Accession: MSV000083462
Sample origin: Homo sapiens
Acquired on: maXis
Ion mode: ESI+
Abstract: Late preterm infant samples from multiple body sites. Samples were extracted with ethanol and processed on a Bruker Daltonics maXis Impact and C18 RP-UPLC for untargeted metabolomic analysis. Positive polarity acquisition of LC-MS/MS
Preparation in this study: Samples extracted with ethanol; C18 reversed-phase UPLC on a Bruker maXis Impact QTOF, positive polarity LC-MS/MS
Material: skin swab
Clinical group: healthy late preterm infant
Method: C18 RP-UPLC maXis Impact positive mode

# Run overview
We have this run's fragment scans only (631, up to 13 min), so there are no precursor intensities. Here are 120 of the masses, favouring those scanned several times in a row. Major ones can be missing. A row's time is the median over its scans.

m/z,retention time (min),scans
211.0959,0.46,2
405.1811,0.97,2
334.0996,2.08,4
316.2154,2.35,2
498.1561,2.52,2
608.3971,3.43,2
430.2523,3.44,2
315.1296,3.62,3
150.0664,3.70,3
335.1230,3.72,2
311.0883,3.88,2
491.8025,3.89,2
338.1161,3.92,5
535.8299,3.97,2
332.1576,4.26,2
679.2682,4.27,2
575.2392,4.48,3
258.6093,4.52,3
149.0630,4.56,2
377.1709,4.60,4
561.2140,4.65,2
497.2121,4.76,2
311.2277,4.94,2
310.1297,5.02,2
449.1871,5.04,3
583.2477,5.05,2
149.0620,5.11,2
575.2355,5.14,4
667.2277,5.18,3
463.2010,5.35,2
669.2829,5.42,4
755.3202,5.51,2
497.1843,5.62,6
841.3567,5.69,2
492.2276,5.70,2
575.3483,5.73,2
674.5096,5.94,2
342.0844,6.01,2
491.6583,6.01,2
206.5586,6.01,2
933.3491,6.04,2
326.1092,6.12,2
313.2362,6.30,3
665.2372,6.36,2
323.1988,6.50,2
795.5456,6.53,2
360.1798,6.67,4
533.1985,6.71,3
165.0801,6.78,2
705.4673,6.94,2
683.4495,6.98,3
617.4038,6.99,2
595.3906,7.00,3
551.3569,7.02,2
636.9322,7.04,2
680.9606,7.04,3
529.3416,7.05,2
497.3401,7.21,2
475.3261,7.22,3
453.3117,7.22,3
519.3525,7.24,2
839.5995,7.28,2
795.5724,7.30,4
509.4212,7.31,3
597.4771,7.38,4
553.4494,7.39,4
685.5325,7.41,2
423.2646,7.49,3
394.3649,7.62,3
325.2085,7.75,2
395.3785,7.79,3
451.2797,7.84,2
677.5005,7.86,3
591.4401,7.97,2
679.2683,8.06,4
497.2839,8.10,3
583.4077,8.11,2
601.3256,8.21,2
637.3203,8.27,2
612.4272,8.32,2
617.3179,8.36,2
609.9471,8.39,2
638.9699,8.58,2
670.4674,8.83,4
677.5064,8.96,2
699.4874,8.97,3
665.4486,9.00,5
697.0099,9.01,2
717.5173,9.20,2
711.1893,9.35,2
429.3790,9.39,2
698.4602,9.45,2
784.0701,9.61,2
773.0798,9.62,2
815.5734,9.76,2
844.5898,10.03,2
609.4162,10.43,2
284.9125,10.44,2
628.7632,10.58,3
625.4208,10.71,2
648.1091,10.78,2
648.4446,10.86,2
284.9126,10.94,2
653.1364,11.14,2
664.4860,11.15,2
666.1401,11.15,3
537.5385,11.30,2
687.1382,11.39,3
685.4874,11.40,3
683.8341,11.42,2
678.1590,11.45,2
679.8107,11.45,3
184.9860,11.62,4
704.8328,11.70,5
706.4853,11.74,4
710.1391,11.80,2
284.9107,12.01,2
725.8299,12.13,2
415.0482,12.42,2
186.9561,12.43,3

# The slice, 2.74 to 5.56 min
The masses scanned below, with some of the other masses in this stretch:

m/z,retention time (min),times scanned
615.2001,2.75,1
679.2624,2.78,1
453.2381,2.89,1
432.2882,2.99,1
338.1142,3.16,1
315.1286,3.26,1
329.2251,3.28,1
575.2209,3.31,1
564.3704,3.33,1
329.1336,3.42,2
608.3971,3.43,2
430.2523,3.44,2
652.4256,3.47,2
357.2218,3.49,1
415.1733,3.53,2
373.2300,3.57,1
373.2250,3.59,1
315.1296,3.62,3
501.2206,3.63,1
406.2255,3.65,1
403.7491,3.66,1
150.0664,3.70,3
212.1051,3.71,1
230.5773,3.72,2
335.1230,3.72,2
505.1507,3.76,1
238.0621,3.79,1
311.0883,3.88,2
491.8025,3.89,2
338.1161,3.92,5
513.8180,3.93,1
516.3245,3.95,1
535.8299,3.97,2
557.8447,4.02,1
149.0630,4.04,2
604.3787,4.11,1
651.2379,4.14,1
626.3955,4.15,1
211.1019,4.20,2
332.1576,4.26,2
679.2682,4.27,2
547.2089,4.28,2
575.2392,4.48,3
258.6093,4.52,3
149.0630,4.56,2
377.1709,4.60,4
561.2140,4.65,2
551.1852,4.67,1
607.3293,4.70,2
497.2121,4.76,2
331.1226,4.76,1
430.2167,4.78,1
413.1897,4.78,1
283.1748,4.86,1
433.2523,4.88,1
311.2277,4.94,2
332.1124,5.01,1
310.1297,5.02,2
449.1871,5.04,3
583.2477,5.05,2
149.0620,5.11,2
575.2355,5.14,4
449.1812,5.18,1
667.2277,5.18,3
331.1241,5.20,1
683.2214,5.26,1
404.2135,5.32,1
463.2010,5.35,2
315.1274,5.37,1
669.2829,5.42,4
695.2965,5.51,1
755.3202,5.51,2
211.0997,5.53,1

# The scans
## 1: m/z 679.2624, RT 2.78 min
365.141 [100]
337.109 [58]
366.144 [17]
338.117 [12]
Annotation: Tentative formulas, best first: C33H43O15+, score 0.30. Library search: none.

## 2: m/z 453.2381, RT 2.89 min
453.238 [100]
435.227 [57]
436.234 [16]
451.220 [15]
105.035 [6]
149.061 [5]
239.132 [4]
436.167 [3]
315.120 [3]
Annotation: Best ion formula, uncertain: C19H34N4NaO7+. This ion alone may not settle the call.
Fragment ions:
105.035 C7H5O+
149.061 C9H9O2+
239.132 C14H15N4+
435.227 C19H32N4NaO6+
453.238 C19H34N4NaO7+ precursor

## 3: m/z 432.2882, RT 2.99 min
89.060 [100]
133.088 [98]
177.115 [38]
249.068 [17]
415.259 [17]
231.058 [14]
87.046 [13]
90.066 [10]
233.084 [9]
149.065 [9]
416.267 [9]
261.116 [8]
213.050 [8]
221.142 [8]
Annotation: Best ion formula, uncertain: C24H38N3O4+. This scan alone may not settle the call.
Fragment ions:
87.046 C4H7O2+
415.259 C24H35N2O4+

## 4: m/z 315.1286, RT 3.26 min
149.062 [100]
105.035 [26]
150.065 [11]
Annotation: Tentative formulas, best first: C16H19N4OS+, score 0.28. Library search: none.

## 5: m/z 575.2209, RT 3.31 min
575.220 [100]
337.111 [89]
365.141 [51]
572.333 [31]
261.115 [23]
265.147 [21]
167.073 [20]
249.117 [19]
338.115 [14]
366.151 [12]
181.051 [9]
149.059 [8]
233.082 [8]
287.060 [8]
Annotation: C31H36NaO9+; most likely C31H36O9 as [M+Na]+. No structure assigned. This scan alone may not settle the call.
Fragment ions:
181.051 C9H9O4+
261.115 C15H17O4+
265.147 C15H21O4+
337.111 C20H17O5+
575.220 C31H36NaO9+ precursor

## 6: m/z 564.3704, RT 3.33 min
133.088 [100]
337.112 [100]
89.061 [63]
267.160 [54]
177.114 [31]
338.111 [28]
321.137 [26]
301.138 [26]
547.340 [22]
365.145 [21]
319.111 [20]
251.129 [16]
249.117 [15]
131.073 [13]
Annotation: Mass differences fit NH3 to 547.340. Fragments with one fitting formula: 89.061 C4H9O2+. Formula: undetermined. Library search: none.

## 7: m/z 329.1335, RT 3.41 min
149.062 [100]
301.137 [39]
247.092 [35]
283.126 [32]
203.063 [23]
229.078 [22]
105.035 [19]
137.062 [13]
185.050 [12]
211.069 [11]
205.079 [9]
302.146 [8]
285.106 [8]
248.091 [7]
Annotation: Best ion formula, uncertain: C17H22NaO5+. This ion alone may not settle the call.

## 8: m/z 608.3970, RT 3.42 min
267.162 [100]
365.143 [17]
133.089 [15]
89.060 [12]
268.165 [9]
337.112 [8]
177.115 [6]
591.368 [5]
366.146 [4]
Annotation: Fragments with one fitting formula: 89.060 C4H9O2+. Formula: undetermined. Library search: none.

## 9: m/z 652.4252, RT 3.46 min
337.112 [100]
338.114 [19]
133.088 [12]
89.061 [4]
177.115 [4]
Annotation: Tentative formulas, best first: C39H58NO7+, score 0.09. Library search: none.

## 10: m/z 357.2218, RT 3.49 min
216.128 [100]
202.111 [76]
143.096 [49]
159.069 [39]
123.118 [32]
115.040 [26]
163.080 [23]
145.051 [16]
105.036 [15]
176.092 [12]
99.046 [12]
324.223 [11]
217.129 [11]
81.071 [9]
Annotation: Fragments with one fitting formula: 123.118 C9H15+, 81.071 C6H9+. Formula: undetermined. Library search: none.

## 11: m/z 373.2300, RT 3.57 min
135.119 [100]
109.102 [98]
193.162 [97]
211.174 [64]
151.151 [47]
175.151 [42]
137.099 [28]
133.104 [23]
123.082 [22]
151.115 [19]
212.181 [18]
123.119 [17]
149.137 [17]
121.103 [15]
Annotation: Fragments with one fitting formula: 135.119 C10H15+, 123.119 C9H15+, 121.103 C9H13+, 109.102 C8H13+. Formula: undetermined. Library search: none.

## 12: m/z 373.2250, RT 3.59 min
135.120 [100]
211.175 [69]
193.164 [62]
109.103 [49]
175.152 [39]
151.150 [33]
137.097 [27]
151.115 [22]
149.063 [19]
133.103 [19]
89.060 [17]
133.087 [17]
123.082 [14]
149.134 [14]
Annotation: The ion is C19H33O7+. This scan alone may not settle the call. Some main peaks are unassigned, so the spectrum may be mixed.

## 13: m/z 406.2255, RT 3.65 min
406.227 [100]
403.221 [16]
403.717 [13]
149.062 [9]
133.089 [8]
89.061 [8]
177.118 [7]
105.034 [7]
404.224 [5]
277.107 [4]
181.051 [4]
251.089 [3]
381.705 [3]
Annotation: Best ion formula, uncertain: C22H32NO6+. This spectrum alone may not be enough to confirm it.

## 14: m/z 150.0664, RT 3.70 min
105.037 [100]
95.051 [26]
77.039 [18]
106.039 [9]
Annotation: C7H8N3O+; most likely C7H7N3O as [M+H]+. No structure assigned. Some main peaks are unassigned, so the spectrum may be mixed.

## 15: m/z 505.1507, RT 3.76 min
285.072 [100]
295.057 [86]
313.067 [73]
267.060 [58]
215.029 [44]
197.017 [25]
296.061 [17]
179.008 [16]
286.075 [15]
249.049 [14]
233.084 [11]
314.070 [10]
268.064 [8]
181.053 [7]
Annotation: Reads as iron adduct ion (FeC17H34N2O10Na+).

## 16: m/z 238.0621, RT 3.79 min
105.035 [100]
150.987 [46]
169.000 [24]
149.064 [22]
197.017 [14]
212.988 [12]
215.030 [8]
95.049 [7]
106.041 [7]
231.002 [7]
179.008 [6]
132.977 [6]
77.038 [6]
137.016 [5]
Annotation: Tentative formulas, best first: C10H12N3O2S+, score 0.11. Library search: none.

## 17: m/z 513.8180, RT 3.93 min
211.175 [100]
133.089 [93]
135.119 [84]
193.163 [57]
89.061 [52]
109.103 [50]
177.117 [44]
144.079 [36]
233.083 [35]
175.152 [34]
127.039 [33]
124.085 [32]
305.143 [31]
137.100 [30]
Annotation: Fragments with one fitting formula: 135.119 C10H15+, 109.103 C8H13+, 89.061 C4H9O2+. Formula: undetermined. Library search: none.

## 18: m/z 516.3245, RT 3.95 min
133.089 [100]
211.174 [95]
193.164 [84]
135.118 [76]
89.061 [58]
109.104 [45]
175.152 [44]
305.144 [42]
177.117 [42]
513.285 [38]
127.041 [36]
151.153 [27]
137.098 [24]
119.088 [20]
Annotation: Fragments with one fitting formula: 135.118 C10H15+, 89.061 C4H9O2+. Formula: undetermined. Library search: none.

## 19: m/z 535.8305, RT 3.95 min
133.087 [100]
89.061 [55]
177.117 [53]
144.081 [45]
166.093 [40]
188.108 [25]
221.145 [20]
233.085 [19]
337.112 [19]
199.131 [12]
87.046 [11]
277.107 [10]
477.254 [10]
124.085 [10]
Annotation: Fragments with one fitting formula: 89.061 C4H9O2+, 87.046 C4H7O2+. Formula: undetermined. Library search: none.

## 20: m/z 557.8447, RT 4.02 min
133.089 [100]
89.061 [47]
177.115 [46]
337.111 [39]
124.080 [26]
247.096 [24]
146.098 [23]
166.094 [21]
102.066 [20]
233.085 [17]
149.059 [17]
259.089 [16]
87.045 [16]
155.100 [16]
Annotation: Fragments with one fitting formula: 89.061 C4H9O2+, 87.045 C4H7O2+. Formula: undetermined. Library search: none.

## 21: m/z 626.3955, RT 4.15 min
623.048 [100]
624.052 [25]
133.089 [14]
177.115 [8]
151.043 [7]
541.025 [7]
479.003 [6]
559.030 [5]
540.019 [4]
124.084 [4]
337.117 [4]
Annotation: Best ion formula, uncertain: C33H56NO10+. This spectrum alone may not be enough to confirm it. Some main peaks are unassigned, so the spectrum may be mixed.

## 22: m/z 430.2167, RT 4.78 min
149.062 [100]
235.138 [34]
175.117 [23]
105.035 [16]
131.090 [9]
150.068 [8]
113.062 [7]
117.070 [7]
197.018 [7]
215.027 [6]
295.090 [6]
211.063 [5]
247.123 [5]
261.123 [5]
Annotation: Fragments with one fitting formula: 113.062 C6H9O2+. Tentative formulas, best first: C23H32N3O3S+, score 0.23. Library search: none.

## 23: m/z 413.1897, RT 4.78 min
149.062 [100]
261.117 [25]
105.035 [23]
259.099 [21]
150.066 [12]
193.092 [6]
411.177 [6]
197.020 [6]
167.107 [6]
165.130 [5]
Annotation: Best ion formula, uncertain: C23H26FN2O4+.
Candidates for C23H25FN2O4 [M+H]+, with the chance of each:
COc1ccc(C(O)=C2C(=O)C(=O)N(CCN(C)C)C2c2ccc(F)cc2)c(C)c1, p=0.08
COc1ccc(C(O)=C2C(=O)C(=O)N(CCN(C)C)C2c2ccc(F)cc2)cc1C, p=0.04
other, p=0.88
Fragment ions:
149.062 C6H10FO3+
165.130 C8H18FO2+
259.099 C15H15O4+

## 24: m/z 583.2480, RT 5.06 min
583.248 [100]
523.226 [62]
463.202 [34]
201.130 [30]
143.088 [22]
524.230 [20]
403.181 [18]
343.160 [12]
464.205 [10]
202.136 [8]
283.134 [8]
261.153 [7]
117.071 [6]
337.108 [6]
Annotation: Mass differences fit C2H4O2 to 523.226, C6H12O6 to 403.181. Formula: undetermined. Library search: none.

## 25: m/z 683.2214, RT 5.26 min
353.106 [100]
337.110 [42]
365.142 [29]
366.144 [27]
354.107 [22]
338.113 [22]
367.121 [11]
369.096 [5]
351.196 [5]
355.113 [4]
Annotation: Tentative formulas, best first: C31H39O17+, score 0.34. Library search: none.

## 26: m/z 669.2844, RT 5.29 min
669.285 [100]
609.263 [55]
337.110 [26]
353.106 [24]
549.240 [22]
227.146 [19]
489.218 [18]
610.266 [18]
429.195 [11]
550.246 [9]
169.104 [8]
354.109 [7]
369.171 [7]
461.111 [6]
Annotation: Mass differences fit C2H4O2 to 609.263, C6H12O6 to 489.218. Formula: undetermined. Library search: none.

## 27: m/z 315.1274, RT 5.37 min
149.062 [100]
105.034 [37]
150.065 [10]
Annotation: Likely Diethylene glycol dibenzoate, O=C(OCCOCCOC(=O)c1ccccc1)c1ccccc1 or a close isomer (C18H18O5, [M+H]+).
Candidates for C18H18O5 [M+H]+, with the chance of each:
Diethylene glycol dibenzoate, O=C(OCCOCCOC(=O)c1ccccc1)c1ccccc1, p=0.48
other, p=0.52
Fragment ions:
105.034 C7H5O+
149.062 C9H9O2+

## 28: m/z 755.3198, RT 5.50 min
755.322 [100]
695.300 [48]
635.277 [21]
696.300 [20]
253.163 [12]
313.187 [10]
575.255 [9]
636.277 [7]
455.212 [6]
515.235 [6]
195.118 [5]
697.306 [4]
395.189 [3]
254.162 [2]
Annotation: Mass differences fit C2H4O2 to 695.300, C6H12O6 to 575.255. Formula: undetermined. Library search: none.

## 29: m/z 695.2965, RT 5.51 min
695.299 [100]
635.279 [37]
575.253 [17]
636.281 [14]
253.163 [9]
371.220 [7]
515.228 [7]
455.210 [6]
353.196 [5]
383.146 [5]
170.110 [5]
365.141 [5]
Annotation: Best ion formula, uncertain: C32H48NaO15+. This scan alone may not settle the call.
Fragment ions:
253.163 C11H25O6+
383.146 C20H24NaO6+
515.228 C26H36NaO9+

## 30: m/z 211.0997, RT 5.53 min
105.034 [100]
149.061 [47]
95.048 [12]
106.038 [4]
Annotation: [M+H]+ of C11H14O4; a weak lead is 2-(2-Hydroxyethoxy)ethyl benzoate, O=C(OCCOCCO)c1ccccc1 or something close to it.
Candidates for C11H14O4 [M+H]+, with the chance of each:
2-(2-Hydroxyethoxy)ethyl benzoate, O=C(OCCOCCO)c1ccccc1, p=0.41
other, p=0.59
Fragment ions:
95.048 C6H7O+
105.034 C7H5O+
149.061 C9H9O2+

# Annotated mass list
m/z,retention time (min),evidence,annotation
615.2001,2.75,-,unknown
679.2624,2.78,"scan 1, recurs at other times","unknown (perhaps background, or a peak's tail)"
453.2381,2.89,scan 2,tentatively C19H34N4NaO7+
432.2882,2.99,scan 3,tentatively C24H38N3O4+
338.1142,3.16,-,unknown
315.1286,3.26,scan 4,unknown
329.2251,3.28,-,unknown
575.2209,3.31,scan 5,probably C31H36O9 [M+Na]+
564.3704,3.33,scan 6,unknown
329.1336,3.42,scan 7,tentatively C17H22NaO5+
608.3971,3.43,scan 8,unknown
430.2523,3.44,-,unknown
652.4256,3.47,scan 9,unknown
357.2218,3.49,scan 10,unknown
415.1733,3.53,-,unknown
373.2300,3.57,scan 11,unknown
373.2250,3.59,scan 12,probably C19H33O7+ (the spectrum may be mixed)
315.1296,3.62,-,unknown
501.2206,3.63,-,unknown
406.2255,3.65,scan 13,tentatively C22H32NO6+
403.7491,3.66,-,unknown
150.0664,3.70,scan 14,probably C7H7N3O [M+H]+ (the spectrum may be mixed)
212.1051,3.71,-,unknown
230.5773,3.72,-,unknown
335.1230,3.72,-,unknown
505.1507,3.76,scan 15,probably an iron adduct ion
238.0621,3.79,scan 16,unknown
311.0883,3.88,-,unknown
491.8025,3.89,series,"likely a PEG-type polymer or detergent, in a series 44.026 Da apart in neutral mass"
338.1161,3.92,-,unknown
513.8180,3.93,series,"likely a PEG-type polymer or detergent, in a series 44.026 Da apart in neutral mass"
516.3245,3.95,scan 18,unknown
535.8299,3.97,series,"likely a PEG-type polymer or detergent, in a series 44.026 Da apart in neutral mass"
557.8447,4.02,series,"likely a PEG-type polymer or detergent, in a series 44.026 Da apart in neutral mass"
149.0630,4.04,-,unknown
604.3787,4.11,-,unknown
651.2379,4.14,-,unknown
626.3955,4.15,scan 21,tentatively C33H56NO10+ (the spectrum may be mixed)
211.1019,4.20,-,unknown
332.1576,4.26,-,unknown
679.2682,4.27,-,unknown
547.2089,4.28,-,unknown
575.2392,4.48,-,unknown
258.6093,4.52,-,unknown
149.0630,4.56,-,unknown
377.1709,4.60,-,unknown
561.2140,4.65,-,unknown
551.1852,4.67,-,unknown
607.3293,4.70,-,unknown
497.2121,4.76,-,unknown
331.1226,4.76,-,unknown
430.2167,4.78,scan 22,unknown
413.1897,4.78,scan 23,tentatively C23H26FN2O4+
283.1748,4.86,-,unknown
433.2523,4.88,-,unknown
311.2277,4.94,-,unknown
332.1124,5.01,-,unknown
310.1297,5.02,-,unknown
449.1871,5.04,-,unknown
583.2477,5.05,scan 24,unknown
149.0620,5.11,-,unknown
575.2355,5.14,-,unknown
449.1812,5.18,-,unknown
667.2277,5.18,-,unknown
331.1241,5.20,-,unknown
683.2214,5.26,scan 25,unknown
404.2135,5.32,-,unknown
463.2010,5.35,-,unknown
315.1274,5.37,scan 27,"likely Diethylene glycol dibenzoate or an isomer, C18H18O5 [M+H]+, usually a lab contaminant"
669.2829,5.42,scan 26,unknown
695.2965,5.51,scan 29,tentatively C32H48NaO15+
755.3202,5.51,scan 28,unknown
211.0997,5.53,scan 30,"tentatively 2-(2-Hydroxyethoxy)ethyl benzoate or an isomer, C11H14O4 [M+H]+, usually a lab contaminant"